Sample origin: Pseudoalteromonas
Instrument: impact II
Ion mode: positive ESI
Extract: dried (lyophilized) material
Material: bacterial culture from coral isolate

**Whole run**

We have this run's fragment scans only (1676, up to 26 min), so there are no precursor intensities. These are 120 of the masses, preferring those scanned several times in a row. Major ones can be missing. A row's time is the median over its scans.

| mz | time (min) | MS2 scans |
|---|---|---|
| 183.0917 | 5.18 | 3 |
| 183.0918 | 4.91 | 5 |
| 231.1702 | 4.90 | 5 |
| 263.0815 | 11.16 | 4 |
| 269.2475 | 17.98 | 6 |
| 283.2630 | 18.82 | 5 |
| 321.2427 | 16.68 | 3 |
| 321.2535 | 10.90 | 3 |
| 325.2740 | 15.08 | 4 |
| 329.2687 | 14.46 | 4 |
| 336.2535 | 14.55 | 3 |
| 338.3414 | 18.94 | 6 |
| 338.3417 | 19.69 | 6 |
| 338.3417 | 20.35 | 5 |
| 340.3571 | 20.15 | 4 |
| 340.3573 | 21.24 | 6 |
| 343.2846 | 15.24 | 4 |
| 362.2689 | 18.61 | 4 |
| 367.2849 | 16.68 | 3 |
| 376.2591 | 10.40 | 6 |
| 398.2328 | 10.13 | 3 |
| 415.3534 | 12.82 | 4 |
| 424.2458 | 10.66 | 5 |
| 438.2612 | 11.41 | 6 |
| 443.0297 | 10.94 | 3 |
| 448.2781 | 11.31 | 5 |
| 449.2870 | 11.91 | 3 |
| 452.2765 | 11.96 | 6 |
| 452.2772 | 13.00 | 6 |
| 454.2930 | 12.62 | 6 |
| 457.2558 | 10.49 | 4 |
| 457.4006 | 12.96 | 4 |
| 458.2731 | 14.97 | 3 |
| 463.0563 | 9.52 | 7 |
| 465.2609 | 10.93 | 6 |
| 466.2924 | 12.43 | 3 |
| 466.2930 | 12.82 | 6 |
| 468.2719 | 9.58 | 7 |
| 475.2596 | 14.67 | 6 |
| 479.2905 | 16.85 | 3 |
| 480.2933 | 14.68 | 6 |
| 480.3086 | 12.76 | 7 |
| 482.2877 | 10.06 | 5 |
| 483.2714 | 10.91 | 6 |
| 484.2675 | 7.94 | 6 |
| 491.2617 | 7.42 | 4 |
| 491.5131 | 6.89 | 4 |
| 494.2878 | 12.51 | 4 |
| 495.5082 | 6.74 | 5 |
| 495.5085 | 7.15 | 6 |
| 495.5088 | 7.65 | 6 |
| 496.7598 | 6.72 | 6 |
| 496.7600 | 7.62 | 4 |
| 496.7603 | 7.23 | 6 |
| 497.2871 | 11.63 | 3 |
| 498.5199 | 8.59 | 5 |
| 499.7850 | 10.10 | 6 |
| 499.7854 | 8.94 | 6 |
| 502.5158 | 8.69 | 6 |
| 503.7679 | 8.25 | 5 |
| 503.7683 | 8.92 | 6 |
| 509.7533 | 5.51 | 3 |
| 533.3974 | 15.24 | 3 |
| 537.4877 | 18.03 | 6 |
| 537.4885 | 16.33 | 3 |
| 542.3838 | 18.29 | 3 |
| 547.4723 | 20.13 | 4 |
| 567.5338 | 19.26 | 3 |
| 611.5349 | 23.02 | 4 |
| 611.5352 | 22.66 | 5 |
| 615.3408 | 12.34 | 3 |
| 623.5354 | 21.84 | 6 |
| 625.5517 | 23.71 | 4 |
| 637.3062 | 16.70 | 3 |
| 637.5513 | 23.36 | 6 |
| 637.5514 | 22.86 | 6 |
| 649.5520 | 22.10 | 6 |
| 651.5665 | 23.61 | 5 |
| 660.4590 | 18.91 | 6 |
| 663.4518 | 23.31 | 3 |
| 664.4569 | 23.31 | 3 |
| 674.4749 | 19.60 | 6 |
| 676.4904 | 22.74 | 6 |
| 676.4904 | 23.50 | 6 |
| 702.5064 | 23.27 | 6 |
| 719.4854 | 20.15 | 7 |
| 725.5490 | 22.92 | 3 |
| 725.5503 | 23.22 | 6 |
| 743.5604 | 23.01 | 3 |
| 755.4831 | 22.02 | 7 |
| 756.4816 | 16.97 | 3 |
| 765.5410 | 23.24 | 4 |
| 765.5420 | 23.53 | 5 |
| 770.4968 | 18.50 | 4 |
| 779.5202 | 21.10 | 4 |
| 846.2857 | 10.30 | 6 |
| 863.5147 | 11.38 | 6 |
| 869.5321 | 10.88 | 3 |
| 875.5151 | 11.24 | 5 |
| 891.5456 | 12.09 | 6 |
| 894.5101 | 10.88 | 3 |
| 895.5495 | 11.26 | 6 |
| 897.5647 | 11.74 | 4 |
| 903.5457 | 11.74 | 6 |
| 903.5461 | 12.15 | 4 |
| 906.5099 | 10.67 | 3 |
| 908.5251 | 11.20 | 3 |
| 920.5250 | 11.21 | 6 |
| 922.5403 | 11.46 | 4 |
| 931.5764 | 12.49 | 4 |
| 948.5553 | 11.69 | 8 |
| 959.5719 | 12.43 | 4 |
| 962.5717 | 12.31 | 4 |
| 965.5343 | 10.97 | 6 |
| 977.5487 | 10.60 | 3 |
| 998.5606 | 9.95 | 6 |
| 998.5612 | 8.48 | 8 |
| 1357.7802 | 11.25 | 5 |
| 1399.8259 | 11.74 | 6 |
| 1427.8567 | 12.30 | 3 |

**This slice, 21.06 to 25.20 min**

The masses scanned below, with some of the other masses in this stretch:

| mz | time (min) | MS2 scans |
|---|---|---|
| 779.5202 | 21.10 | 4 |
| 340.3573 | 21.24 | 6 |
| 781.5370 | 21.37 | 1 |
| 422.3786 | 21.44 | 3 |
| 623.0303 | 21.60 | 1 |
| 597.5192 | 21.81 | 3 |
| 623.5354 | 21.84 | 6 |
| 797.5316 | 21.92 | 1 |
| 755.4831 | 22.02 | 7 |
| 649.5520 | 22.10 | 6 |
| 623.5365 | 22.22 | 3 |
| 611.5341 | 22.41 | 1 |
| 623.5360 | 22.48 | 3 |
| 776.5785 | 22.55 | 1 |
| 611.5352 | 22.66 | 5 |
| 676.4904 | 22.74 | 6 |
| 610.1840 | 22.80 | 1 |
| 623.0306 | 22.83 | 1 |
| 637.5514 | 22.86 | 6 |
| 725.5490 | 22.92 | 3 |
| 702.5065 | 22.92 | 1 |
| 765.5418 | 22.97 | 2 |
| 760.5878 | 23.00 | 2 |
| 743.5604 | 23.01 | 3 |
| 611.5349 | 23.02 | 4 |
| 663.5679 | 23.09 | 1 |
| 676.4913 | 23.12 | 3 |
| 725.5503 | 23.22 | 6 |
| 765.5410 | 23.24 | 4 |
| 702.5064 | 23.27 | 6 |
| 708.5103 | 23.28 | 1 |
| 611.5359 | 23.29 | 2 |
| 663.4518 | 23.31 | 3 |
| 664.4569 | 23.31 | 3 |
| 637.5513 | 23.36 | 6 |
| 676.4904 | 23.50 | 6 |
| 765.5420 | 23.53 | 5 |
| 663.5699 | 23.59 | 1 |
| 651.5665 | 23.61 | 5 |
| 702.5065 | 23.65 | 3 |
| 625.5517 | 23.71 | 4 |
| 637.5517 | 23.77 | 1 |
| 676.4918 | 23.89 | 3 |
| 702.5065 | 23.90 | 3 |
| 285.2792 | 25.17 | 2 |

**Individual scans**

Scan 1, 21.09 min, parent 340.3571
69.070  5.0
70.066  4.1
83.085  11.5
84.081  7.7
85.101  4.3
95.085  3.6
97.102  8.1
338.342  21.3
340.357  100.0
C22H46NO+; most likely C22H45NO as [M+H]+. No structure assigned. (p = 0.93).
Possible structures for C22H45NO [M+H]+ (probability): Docosanamide, CCCCCCCCCCCCCCCCCCCCCC(N)=O 0.06; CCCCCCCCCCCCCCCCCCCCCCN=O (in silico) 0.05; 2-(icos-1-enylamino)ethanol, CCCCCCCCCCCCCCCCCCC=CNCCO 0.05; something else 0.84
Annotated peaks: m/z 340.357 C22H46NO+ precursor; m/z 97.102 C7H13+; m/z 95.085 C7H11+; m/z 85.101 C6H13+; m/z 84.081 C5H10N+; m/z 83.085 C6H11+; m/z 70.066 C4H8N+; m/z 69.070 C5H9+

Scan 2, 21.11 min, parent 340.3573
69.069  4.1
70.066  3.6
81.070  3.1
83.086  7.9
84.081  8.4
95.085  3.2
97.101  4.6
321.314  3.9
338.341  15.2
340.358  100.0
Best ion formula, uncertain: C22H46NO+. (p = 0.87).
Possible structures for C22H45NO [M+H]+ (probability): Docosanamide, CCCCCCCCCCCCCCCCCCCCCC(N)=O 0.17; something else 0.83
Annotated peaks: m/z 340.358 C22H46NO+ precursor; m/z 97.101 C7H13+; m/z 95.085 C7H11+; m/z 84.081 C5H10N+; m/z 83.086 C6H11+; m/z 81.070 C6H9+; m/z 70.066 C4H8N+; m/z 69.069 C5H9+

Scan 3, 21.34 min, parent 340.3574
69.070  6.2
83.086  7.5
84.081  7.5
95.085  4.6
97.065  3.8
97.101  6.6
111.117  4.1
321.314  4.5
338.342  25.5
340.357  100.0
C22H46NO+; most likely C22H45NO as [M+H]+. No structure assigned. (p = 0.74).
Possible structures for C22H45NO [M+H]+ (probability): Docosanamide, CCCCCCCCCCCCCCCCCCCCCC(N)=O 0.30; something else 0.70
Annotated peaks: m/z 340.357 C22H46NO+ precursor; m/z 111.117 C8H15+; m/z 97.101 C7H13+; m/z 97.065 C6H9O+; m/z 95.085 C7H11+; m/z 84.081 C5H10N+; m/z 83.086 C6H11+; m/z 69.070 C5H9+

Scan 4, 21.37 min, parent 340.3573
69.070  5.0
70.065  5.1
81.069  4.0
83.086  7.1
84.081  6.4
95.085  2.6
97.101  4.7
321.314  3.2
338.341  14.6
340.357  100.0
C22H46NO+; most likely C22H45NO as [M+H]+. No structure assigned. (p = 0.86).
Possible structures for C22H45NO [M+H]+ (probability): Docosanamide, CCCCCCCCCCCCCCCCCCCCCC(N)=O 0.18; 3-(nonadec-1-enylamino)propan-1-ol, CCCCCCCCCCCCCCCCCC=CNCCCO 0.05; 2-(icos-1-enylamino)ethanol, CCCCCCCCCCCCCCCCCCC=CNCCO 0.04; something else 0.73
Annotated peaks: m/z 340.357 C22H46NO+ precursor; m/z 97.101 C7H13+; m/z 95.085 C7H11+; m/z 84.081 C5H10N+; m/z 83.086 C6H11+; m/z 81.069 C6H9+; m/z 70.065 C4H8N+; m/z 69.070 C5H9+

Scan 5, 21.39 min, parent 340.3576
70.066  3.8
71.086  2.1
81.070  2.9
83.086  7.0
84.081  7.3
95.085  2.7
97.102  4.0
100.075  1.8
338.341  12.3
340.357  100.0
C22H46NO+; most likely C22H45NO as [M+H]+. No structure assigned. (p = 0.93).
Possible structures for C22H45NO [M+H]+ (probability): 2-(icos-1-enylamino)ethanol, CCCCCCCCCCCCCCCCCCC=CNCCO 0.12; 3-(nonadec-1-enylamino)propan-1-ol, CCCCCCCCCCCCCCCCCC=CNCCCO 0.06; docos-13-enyl(oxido)azanium, CCCCCCCCC=CCCCCCCCCCCCC[NH2+][O-] 0.05; Docosanamide, CCCCCCCCCCCCCCCCCCCCCC(N)=O 0.04; something else 0.73
Annotated peaks: m/z 340.357 C22H46NO+ precursor; m/z 100.075 C5H10NO+; m/z 97.102 C7H13+; m/z 95.085 C7H11+; m/z 84.081 C5H10N+; m/z 83.086 C6H11+; m/z 81.070 C6H9+; m/z 71.086 C5H11+; m/z 70.066 C4H8N+

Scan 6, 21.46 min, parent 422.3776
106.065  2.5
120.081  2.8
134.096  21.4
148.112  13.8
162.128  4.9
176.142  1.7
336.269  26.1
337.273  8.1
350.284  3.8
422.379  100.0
C30H48N+; most likely C30H47N as [M+H]+. No structure assigned. (p = 0.72).
Annotated peaks: m/z 422.379 C30H48N+ precursor; m/z 350.284 C25H36N+; m/z 336.269 C24H34N+; m/z 162.128 C11H16N+; m/z 148.112 C10H14N+; m/z 134.096 C9H12N+; m/z 120.081 C8H10N+; m/z 106.065 C7H8N+

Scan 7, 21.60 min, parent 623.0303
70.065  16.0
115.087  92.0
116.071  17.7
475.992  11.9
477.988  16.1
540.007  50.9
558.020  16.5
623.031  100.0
Fragments with one fitting formula: 116.071 C5H10NO2+, 115.087 C5H11N2O+, 70.065 C4H8N+.

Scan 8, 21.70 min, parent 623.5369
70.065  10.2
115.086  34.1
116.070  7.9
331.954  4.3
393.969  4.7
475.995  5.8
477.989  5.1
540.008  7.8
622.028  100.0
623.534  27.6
Best ion formula, uncertain: C37H71N2O5+. This spectrum alone may not be enough to confirm it. Some main peaks are unassigned, so the spectrum may be mixed.

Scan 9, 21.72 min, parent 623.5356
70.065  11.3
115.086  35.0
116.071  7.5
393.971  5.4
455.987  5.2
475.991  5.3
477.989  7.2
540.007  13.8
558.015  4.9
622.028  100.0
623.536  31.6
Best ion formula, uncertain: C37H71N2O5+. This spectrum alone may not be enough to confirm it. Some main peaks are unassigned, so the spectrum may be mixed.

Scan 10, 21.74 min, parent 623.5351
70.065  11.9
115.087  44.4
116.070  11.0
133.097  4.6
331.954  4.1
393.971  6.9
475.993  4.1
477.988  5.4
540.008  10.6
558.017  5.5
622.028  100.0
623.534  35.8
Best ion formula, uncertain: C37H71N2O5+. This spectrum alone may not be enough to confirm it.

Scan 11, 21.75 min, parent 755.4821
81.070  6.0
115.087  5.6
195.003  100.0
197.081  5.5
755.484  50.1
C39H73NaO10P+; most likely C39H73O10P as [M+Na]+. No structure assigned. (p = 0.87). Class: Glycerophospholipids.
Annotated peaks: m/z 755.484 C39H73NaO10P+ precursor; m/z 197.081 C10H13O4+; m/z 195.003 C3H9NaO6P+; m/z 81.070 C6H9+

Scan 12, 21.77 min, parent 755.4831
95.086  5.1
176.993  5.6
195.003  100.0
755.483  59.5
C39H73NaO10P+; most likely C39H73O10P as [M+Na]+. No structure assigned. (p = 0.87). Class: Glycerophospholipids.
Annotated peaks: m/z 755.483 C39H73NaO10P+ precursor; m/z 195.003 C3H9NaO6P+; m/z 176.993 C3H7NaO5P+; m/z 95.086 C7H11+

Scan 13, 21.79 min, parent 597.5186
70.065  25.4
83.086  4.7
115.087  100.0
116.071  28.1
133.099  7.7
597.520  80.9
Tentatively 5-amino-2-(9-undecanoyloxynonadecanoylamino)pentanoic acid, CCCCCCCCCCC(=O)OC(CCCCCCCCCC)CCCCCCCC(=O)NC(CCCN)C(=O)O or a related isomer (C35H68N2O5, [M+H]+). (p = 0.53).
Annotated peaks: m/z 597.520 C35H69N2O5+ precursor; m/z 116.071 C5H10NO2+; m/z 115.087 C5H11N2O+; m/z 83.086 C6H11+; m/z 70.065 C4H8N+

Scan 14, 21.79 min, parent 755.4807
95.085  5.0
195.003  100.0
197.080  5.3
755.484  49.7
C39H73NaO10P+; most likely C39H73O10P as [M+Na]+. No structure assigned. (p = 0.87).
Annotated peaks: m/z 755.484 C39H73NaO10P+ precursor; m/z 197.080 C10H13O4+; m/z 195.003 C3H9NaO6P+; m/z 95.085 C7H11+

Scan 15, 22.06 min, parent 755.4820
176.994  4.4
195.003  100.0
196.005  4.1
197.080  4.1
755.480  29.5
C39H73NaO10P+; most likely C39H73O10P as [M+Na]+. No structure assigned. (p = 0.86).
Annotated peaks: m/z 755.480 C39H73NaO10P+ precursor; m/z 197.080 C10H13O4+; m/z 195.003 C3H9NaO6P+

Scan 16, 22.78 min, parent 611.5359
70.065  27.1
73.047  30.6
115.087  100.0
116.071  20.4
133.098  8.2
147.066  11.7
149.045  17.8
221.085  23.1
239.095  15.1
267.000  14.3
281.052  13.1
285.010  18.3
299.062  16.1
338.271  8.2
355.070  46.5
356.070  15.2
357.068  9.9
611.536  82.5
Fragments with one fitting formula: 133.098 C5H13N2O2+, 116.071 C5H10NO2+, 115.087 C5H11N2O+, 70.065 C4H8N+.

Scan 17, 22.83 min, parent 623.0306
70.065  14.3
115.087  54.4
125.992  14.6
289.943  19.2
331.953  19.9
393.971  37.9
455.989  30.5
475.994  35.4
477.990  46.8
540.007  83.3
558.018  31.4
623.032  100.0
Fragments with one fitting formula: 115.087 C5H11N2O+, 70.065 C4H8N+.

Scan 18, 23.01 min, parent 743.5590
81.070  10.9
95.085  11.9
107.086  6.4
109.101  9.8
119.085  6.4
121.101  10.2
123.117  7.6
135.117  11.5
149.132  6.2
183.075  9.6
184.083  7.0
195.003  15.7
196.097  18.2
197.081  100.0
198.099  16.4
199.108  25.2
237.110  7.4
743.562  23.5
Fragments with one fitting formula: 149.132 C11H17+, 135.117 C10H15+, 123.117 C9H15+, 121.101 C9H13+, 119.085 C9H11+, 109.101 C8H13+, 107.086 C8H11+, 95.085 C7H11+, 81.070 C6H9+.

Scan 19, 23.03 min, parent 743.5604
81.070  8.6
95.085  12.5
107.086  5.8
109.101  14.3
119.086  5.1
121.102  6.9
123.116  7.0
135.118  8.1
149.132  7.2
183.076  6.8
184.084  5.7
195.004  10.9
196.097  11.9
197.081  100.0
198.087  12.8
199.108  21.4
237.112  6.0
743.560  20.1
Best ion formula, uncertain: C49H75O5+. This ion alone may not settle the call. (p = 0.61).
Annotated peaks: m/z 743.560 C49H75O5+ precursor; m/z 237.112 C13H17O4+; m/z 197.081 C10H13O4+; m/z 149.132 C11H17+; m/z 135.118 C10H15+; m/z 123.116 C9H15+; m/z 121.102 C9H13+; m/z 119.086 C9H11+; m/z 109.101 C8H13+; m/z 107.086 C8H11+; m/z 95.085 C7H11+; m/z 81.070 C6H9+

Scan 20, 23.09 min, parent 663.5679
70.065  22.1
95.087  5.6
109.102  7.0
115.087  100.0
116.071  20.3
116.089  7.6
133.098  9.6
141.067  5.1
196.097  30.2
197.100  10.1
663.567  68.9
Tentatively CCCCCCCC=CCCCCCCCC(=O)OC(C=CCCCCCCCC)CCCCCCC(=O)NC(CCCN)C(=O)O or a related isomer (C40H74N2O5, [M+H]+). (p = 0.51).
Possible structures for C40H74N2O5 [M+H]+ (probability): CCCCCCCC=CCCCCCCCC(=O)OC(C=CCCCCCCCC)CCCCCCC(=O)NC(CCCN)C(=O)O 0.09; CCCCCC=CCC=CCCCCCCCC(=O)OC(CCCCCCCC)CCCCCCCC(=O)NC(CCCN)C(=O)O 0.07; CCCCC=CCC=CC(CCCCCCC(=O)NC(CCCN)C(=O)O)OC(=O)CCCCCCCCCCCCCCCCC 0.06; CCCCCC=CCC=CCCCCCCCCCC(=O)OC(CCCCCCC)CCCCCCC(=O)NC(CCCN)C(=O)O 0.06; CCCCCCC=CCC=CCCCCCCCC(=O)OC(CCCCCCCC)CCCCCCC(=O)NC(CCCN)C(=O)O 0.05; something else 0.67
Annotated peaks: m/z 663.567 C40H75N2O5+ precursor; m/z 196.097 C10H14NO3+; m/z 141.067 C6H9N2O2+; m/z 133.098 C5H13N2O2+; m/z 116.071 C5H10NO2+; m/z 115.087 C5H11N2O+; m/z 109.102 C8H13+; m/z 70.065 C4H8N+

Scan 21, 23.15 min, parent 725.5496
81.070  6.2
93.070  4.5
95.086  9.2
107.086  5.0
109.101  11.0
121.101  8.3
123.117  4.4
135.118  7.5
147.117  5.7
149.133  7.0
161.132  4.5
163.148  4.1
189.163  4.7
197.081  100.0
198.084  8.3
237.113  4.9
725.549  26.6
Fragments with one fitting formula: 149.133 C11H17+, 147.117 C11H15+, 121.101 C9H13+, 109.101 C8H13+, 95.086 C7H11+, 81.070 C6H9+.

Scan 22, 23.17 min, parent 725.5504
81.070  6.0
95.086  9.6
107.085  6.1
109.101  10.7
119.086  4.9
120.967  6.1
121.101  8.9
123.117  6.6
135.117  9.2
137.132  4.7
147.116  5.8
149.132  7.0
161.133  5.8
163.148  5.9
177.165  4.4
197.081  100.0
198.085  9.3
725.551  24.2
Fragments with one fitting formula: 163.148 C12H19+, 149.132 C11H17+, 147.116 C11H15+, 135.117 C10H15+, 123.117 C9H15+, 121.101 C9H13+, 109.101 C8H13+, 107.085 C8H11+, 95.086 C7H11+, 81.070 C6H9+.

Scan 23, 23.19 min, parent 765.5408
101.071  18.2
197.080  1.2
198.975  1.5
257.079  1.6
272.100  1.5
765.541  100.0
Best ion formula, uncertain: C49H74NaO5+. This ion alone may not settle the call.

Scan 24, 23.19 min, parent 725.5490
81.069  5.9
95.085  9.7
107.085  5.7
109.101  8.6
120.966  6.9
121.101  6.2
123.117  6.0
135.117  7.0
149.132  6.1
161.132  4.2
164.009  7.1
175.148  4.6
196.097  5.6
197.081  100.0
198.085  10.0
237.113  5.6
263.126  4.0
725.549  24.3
Fragments with one fitting formula: 149.132 C11H17+, 135.117 C10H15+, 123.117 C9H15+, 121.101 C9H13+, 109.101 C8H13+, 107.085 C8H11+, 95.085 C7H11+, 81.069 C6H9+.

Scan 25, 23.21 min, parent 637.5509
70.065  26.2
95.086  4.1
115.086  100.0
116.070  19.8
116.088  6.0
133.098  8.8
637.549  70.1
C38H73N2O5+; most likely C38H72N2O5 as [M+H]+. No structure assigned. (p = 0.94).
Possible structures for C38H72N2O5 [M+H]+ (probability): CCCCCCCCC=CCCCCCCCC(=O)OC(CCCCCCC)CCCCCCC(=O)NC(CCCN)C(=O)O 0.12; CCCCCCC=CCCCCCCCC(=O)OC(CCCCCCCC)CCCCCCCC(=O)NC(CCCN)C(=O)O 0.04; CCCCCCCCC=CCCCCCCCC(=O)OC(CCCCCCCCCCCC)CC(=O)NC(CCCN)C(=O)O (in silico) 0.04; CCCCCCCCC=CCCCCCCCCCC(=O)OC(CCCCCC)CCCCCC(=O)NC(CCCN)C(=O)O 0.03; something else 0.77
Annotated peaks: m/z 637.549 C38H73N2O5+ precursor; m/z 133.098 C5H13N2O2+; m/z 116.070 C5H10NO2+; m/z 115.086 C5H11N2O+; m/z 95.086 C7H11+; m/z 70.065 C4H8N+

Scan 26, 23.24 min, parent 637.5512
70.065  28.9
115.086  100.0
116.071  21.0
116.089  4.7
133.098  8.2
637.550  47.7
C38H73N2O5+; most likely C38H72N2O5 as [M+H]+. No structure assigned. (p = 0.94).
Possible structures for C38H72N2O5 [M+H]+ (probability): CCCCCCCCC=CCCCCCCCC(=O)OC(CCCCCCC)CCCCCCC(=O)NC(CCCN)C(=O)O 0.12; CCCCCCC=CCCCCCCCC(=O)OC(CCCCCCCC)CCCCCCCC(=O)NC(CCCN)C(=O)O 0.04; CCCCCCCCC=CCCCCCCCC(=O)OC(CCCCCCCCCCCC)CC(=O)NC(CCCN)C(=O)O (in silico) 0.04; CCCCCCCCC=CCCCCCCCCCC(=O)OC(CCCCCC)CCCCCC(=O)NC(CCCN)C(=O)O 0.03; something else 0.77
Annotated peaks: m/z 637.550 C38H73N2O5+ precursor; m/z 133.098 C5H13N2O2+; m/z 116.071 C5H10NO2+; m/z 115.086 C5H11N2O+; m/z 70.065 C4H8N+

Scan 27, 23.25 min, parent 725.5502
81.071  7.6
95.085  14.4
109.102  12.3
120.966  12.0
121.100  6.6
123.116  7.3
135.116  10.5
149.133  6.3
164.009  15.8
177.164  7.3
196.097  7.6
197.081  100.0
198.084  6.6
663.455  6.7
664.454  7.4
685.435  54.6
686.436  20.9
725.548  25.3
Fragments with one fitting formula: 149.133 C11H17+, 135.116 C10H15+, 123.116 C9H15+, 109.102 C8H13+, 95.085 C7H11+.

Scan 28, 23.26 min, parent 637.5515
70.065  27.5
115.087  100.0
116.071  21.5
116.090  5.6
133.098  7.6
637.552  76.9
C38H73N2O5+; most likely C38H72N2O5 as [M+H]+. No structure assigned. (p = 0.94). Class: Carboxylic acids and derivatives.
Possible structures for C38H72N2O5 [M+H]+ (probability): CCCCCCCCC=CCCCCCCCC(=O)OC(CCCCCCC)CCCCCCC(=O)NC(CCCN)C(=O)O 0.12; CCCCCCC=CCCCCCCCC(=O)OC(CCCCCCCC)CCCCCCCC(=O)NC(CCCN)C(=O)O 0.04; CCCCCCCCC=CCCCCCCCC(=O)OC(CCCCCCCCCCCC)CC(=O)NC(CCCN)C(=O)O (in silico) 0.04; CCCCCCCCC=CCCCCCCCCCC(=O)OC(CCCCCC)CCCCCC(=O)NC(CCCN)C(=O)O 0.03; something else 0.77
Annotated peaks: m/z 637.552 C38H73N2O5+ precursor; m/z 116.071 C5H10NO2+; m/z 115.087 C5H11N2O+; m/z 70.065 C4H8N+

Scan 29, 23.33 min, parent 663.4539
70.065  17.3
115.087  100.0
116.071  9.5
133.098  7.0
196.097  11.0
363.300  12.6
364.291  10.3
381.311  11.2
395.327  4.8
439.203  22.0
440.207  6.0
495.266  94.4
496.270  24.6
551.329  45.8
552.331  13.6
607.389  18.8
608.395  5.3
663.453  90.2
Precursor loses C4H8 to 607.389. Fragments with one fitting formula: 116.071 C5H10NO2+, 115.087 C5H11N2O+, 70.065 C4H8N+.

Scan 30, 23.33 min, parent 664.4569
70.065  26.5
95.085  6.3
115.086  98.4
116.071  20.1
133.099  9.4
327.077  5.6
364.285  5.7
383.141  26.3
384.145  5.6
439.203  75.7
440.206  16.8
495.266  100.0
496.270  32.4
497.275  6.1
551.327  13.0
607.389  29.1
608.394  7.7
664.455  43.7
Fragments with one fitting formula: 116.071 C5H10NO2+, 115.086 C5H11N2O+, 95.085 C7H11+, 70.065 C4H8N+.

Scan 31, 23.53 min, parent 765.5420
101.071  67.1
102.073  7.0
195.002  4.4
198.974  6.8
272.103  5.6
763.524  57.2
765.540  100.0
Best ion formula, uncertain: C49H74NaO5+. This ion alone may not settle the call.

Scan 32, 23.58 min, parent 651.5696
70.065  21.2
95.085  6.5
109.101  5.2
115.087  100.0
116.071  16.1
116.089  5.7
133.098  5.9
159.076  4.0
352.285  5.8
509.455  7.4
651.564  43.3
Tentatively CCCCCCCCC=CCCCCCCCCCCCC(=O)OC(CCCCC)CCCCCC(=O)NC(CCCN)C(=O)O or a related isomer (C39H74N2O5, [M+H]+). (p = 0.52).
Annotated peaks: m/z 651.564 C39H75N2O5+ precursor; m/z 509.455 C32H61O4+; m/z 352.285 C21H38NO3+; m/z 159.076 C6H11N2O3+; m/z 116.071 C5H10NO2+; m/z 115.087 C5H11N2O+; m/z 109.101 C8H13+; m/z 95.085 C7H11+; m/z 70.065 C4H8N+

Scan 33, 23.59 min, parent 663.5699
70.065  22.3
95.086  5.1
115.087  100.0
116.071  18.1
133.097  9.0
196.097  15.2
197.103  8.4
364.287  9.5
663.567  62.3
C40H75N2O5+; most likely C40H74N2O5 as [M+H]+. No structure assigned. (p = 0.96).
Possible structures for C40H74N2O5 [M+H]+ (probability): CCCCCCCC=CCCCCCCCC(=O)OC(C=CCCCCCCCC)CCCCCCC(=O)NC(CCCN)C(=O)O 0.08; CCCCCC=CCC=CCCCCCCCC(=O)OC(CCCCCCCC)CCCCCCCC(=O)NC(CCCN)C(=O)O 0.04; CCCCCC=CCC=CCCCCCCCCCCCC(=O)OC(CCCCCC)CCCCCC(=O)NC(CCCN)C(=O)O 0.03; something else 0.85
Annotated peaks: m/z 663.567 C40H75N2O5+ precursor; m/z 196.097 C10H14NO3+; m/z 133.097 C5H13N2O2+; m/z 116.071 C5H10NO2+; m/z 115.087 C5H11N2O+; m/z 95.086 C7H11+; m/z 70.065 C4H8N+

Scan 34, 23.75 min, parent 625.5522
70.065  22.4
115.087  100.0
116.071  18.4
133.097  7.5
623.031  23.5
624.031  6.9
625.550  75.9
C37H73N2O5+; most likely C37H72N2O5 as [M+H]+. No structure assigned. (p = 1.00).
Possible structures for C37H72N2O5 [M+H]+ (probability): CCCCCCCCCCCCCCCC(=O)OC(CCCCCCCCCCCCC)CC(=O)NC(CCCN)C(=O)O 0.20; CCCCCCCCCCCCCCCC(=O)OC(CCCCCCCC)CCCCCCC(=O)NC(CCCN)C(=O)O 0.05; something else 0.75
Annotated peaks: m/z 625.550 C37H73N2O5+ precursor; m/z 133.097 C5H13N2O2+; m/z 116.071 C5H10NO2+; m/z 115.087 C5H11N2O+; m/z 70.065 C4H8N+

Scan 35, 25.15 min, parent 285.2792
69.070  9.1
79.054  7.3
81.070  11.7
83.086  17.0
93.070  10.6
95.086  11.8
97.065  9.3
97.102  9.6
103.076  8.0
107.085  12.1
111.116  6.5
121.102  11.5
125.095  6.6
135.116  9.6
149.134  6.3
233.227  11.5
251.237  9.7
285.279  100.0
[M+H]+ of C18H36O2; probably Methyl heptadecanoate, CCCCCCCCCCCCCCCCC(=O)OC or a near isomer. (p = 0.70).
Possible structures for C18H36O2 [M+H]+ (probability): Methyl heptadecanoate, CCCCCCCCCCCCCCCCC(=O)OC 0.22; something else 0.78
Annotated peaks: m/z 285.279 C18H37O2+ precursor; m/z 251.237 C17H31O+; m/z 233.227 C17H29+; m/z 135.116 C10H15+; m/z 125.095 C8H13O+; m/z 111.116 C8H15+; m/z 107.085 C8H11+; m/z 103.076 C5H11O2+; m/z 97.102 C7H13+; m/z 97.065 C6H9O+; m/z 95.086 C7H11+; m/z 93.070 C7H9+; m/z 83.086 C6H11+; m/z 81.070 C6H9+; m/z 79.054 C6H7+; m/z 69.070 C5H9+

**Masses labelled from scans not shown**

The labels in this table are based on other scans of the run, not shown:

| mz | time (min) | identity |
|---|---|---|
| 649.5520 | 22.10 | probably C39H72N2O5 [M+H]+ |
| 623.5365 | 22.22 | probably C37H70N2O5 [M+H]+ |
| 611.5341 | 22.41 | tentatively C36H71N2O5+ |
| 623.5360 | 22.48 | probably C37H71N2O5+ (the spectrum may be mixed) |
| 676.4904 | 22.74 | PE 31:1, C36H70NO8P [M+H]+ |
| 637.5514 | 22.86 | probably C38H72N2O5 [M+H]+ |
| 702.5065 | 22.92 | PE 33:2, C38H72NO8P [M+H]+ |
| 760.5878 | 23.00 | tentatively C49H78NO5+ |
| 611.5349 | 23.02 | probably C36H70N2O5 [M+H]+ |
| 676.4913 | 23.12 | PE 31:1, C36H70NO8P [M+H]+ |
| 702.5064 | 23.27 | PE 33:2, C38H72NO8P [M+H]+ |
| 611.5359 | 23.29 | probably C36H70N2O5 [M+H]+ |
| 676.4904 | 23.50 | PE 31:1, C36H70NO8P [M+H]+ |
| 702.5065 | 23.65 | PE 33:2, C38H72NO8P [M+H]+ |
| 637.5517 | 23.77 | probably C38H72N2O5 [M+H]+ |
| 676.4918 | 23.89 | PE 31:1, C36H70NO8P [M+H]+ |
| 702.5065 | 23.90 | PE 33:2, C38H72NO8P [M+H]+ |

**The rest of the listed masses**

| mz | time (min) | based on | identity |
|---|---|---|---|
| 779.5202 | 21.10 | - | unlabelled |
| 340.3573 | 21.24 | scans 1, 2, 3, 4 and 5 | probably C22H45NO [M+H]+ |
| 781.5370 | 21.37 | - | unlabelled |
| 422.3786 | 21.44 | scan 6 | probably C30H47N [M+H]+ |
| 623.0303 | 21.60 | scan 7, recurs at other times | unlabelled (perhaps background, or a peak's tail) |
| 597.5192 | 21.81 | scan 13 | tentatively 5-amino-2-(9-undecanoyloxynonadecanoylamino)pentanoic acid or an isomer, C35H68N2O5 [M+H]+ |
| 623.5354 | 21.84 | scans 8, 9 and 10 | tentatively C37H71N2O5+ (the spectrum may be mixed) |
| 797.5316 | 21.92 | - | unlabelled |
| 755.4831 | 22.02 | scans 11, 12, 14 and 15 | probably C39H73O10P [M+Na]+ |
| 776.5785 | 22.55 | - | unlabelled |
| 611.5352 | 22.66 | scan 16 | unlabelled |
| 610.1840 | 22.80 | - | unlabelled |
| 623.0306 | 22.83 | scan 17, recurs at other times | unlabelled (perhaps background, or a peak's tail) |
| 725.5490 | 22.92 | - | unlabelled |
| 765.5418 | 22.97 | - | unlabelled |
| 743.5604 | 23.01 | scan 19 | tentatively C49H75O5+ |
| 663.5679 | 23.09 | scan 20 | tentatively CCCCCCCC=CCCCCCCCC(=O)OC(C=CCCCCCCCC)CCCCCCC(=O)NC(CCCN)C(=O)O or an isomer, C40H74N2O5 [M+H]+ |
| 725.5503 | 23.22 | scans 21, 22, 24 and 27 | unlabelled |
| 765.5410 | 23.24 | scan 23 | tentatively C49H74NaO5+ |
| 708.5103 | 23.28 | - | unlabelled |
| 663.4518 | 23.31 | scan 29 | unlabelled |
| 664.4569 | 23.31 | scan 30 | unlabelled |
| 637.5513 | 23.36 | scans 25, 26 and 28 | probably C38H72N2O5 [M+H]+ |
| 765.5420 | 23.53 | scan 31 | tentatively C49H74NaO5+ |
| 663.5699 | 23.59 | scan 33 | probably C40H74N2O5 [M+H]+ |
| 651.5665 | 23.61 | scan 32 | tentatively CCCCCCCCC=CCCCCCCCCCCCC(=O)OC(CCCCC)CCCCCC(=O)NC(CCCN)C(=O)O or an isomer, C39H74N2O5 [M+H]+ |
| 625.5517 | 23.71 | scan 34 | probably C37H72N2O5 [M+H]+ |
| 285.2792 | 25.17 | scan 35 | likely Methyl heptadecanoate or an isomer, C18H36O2 [M+H]+, often an added standard |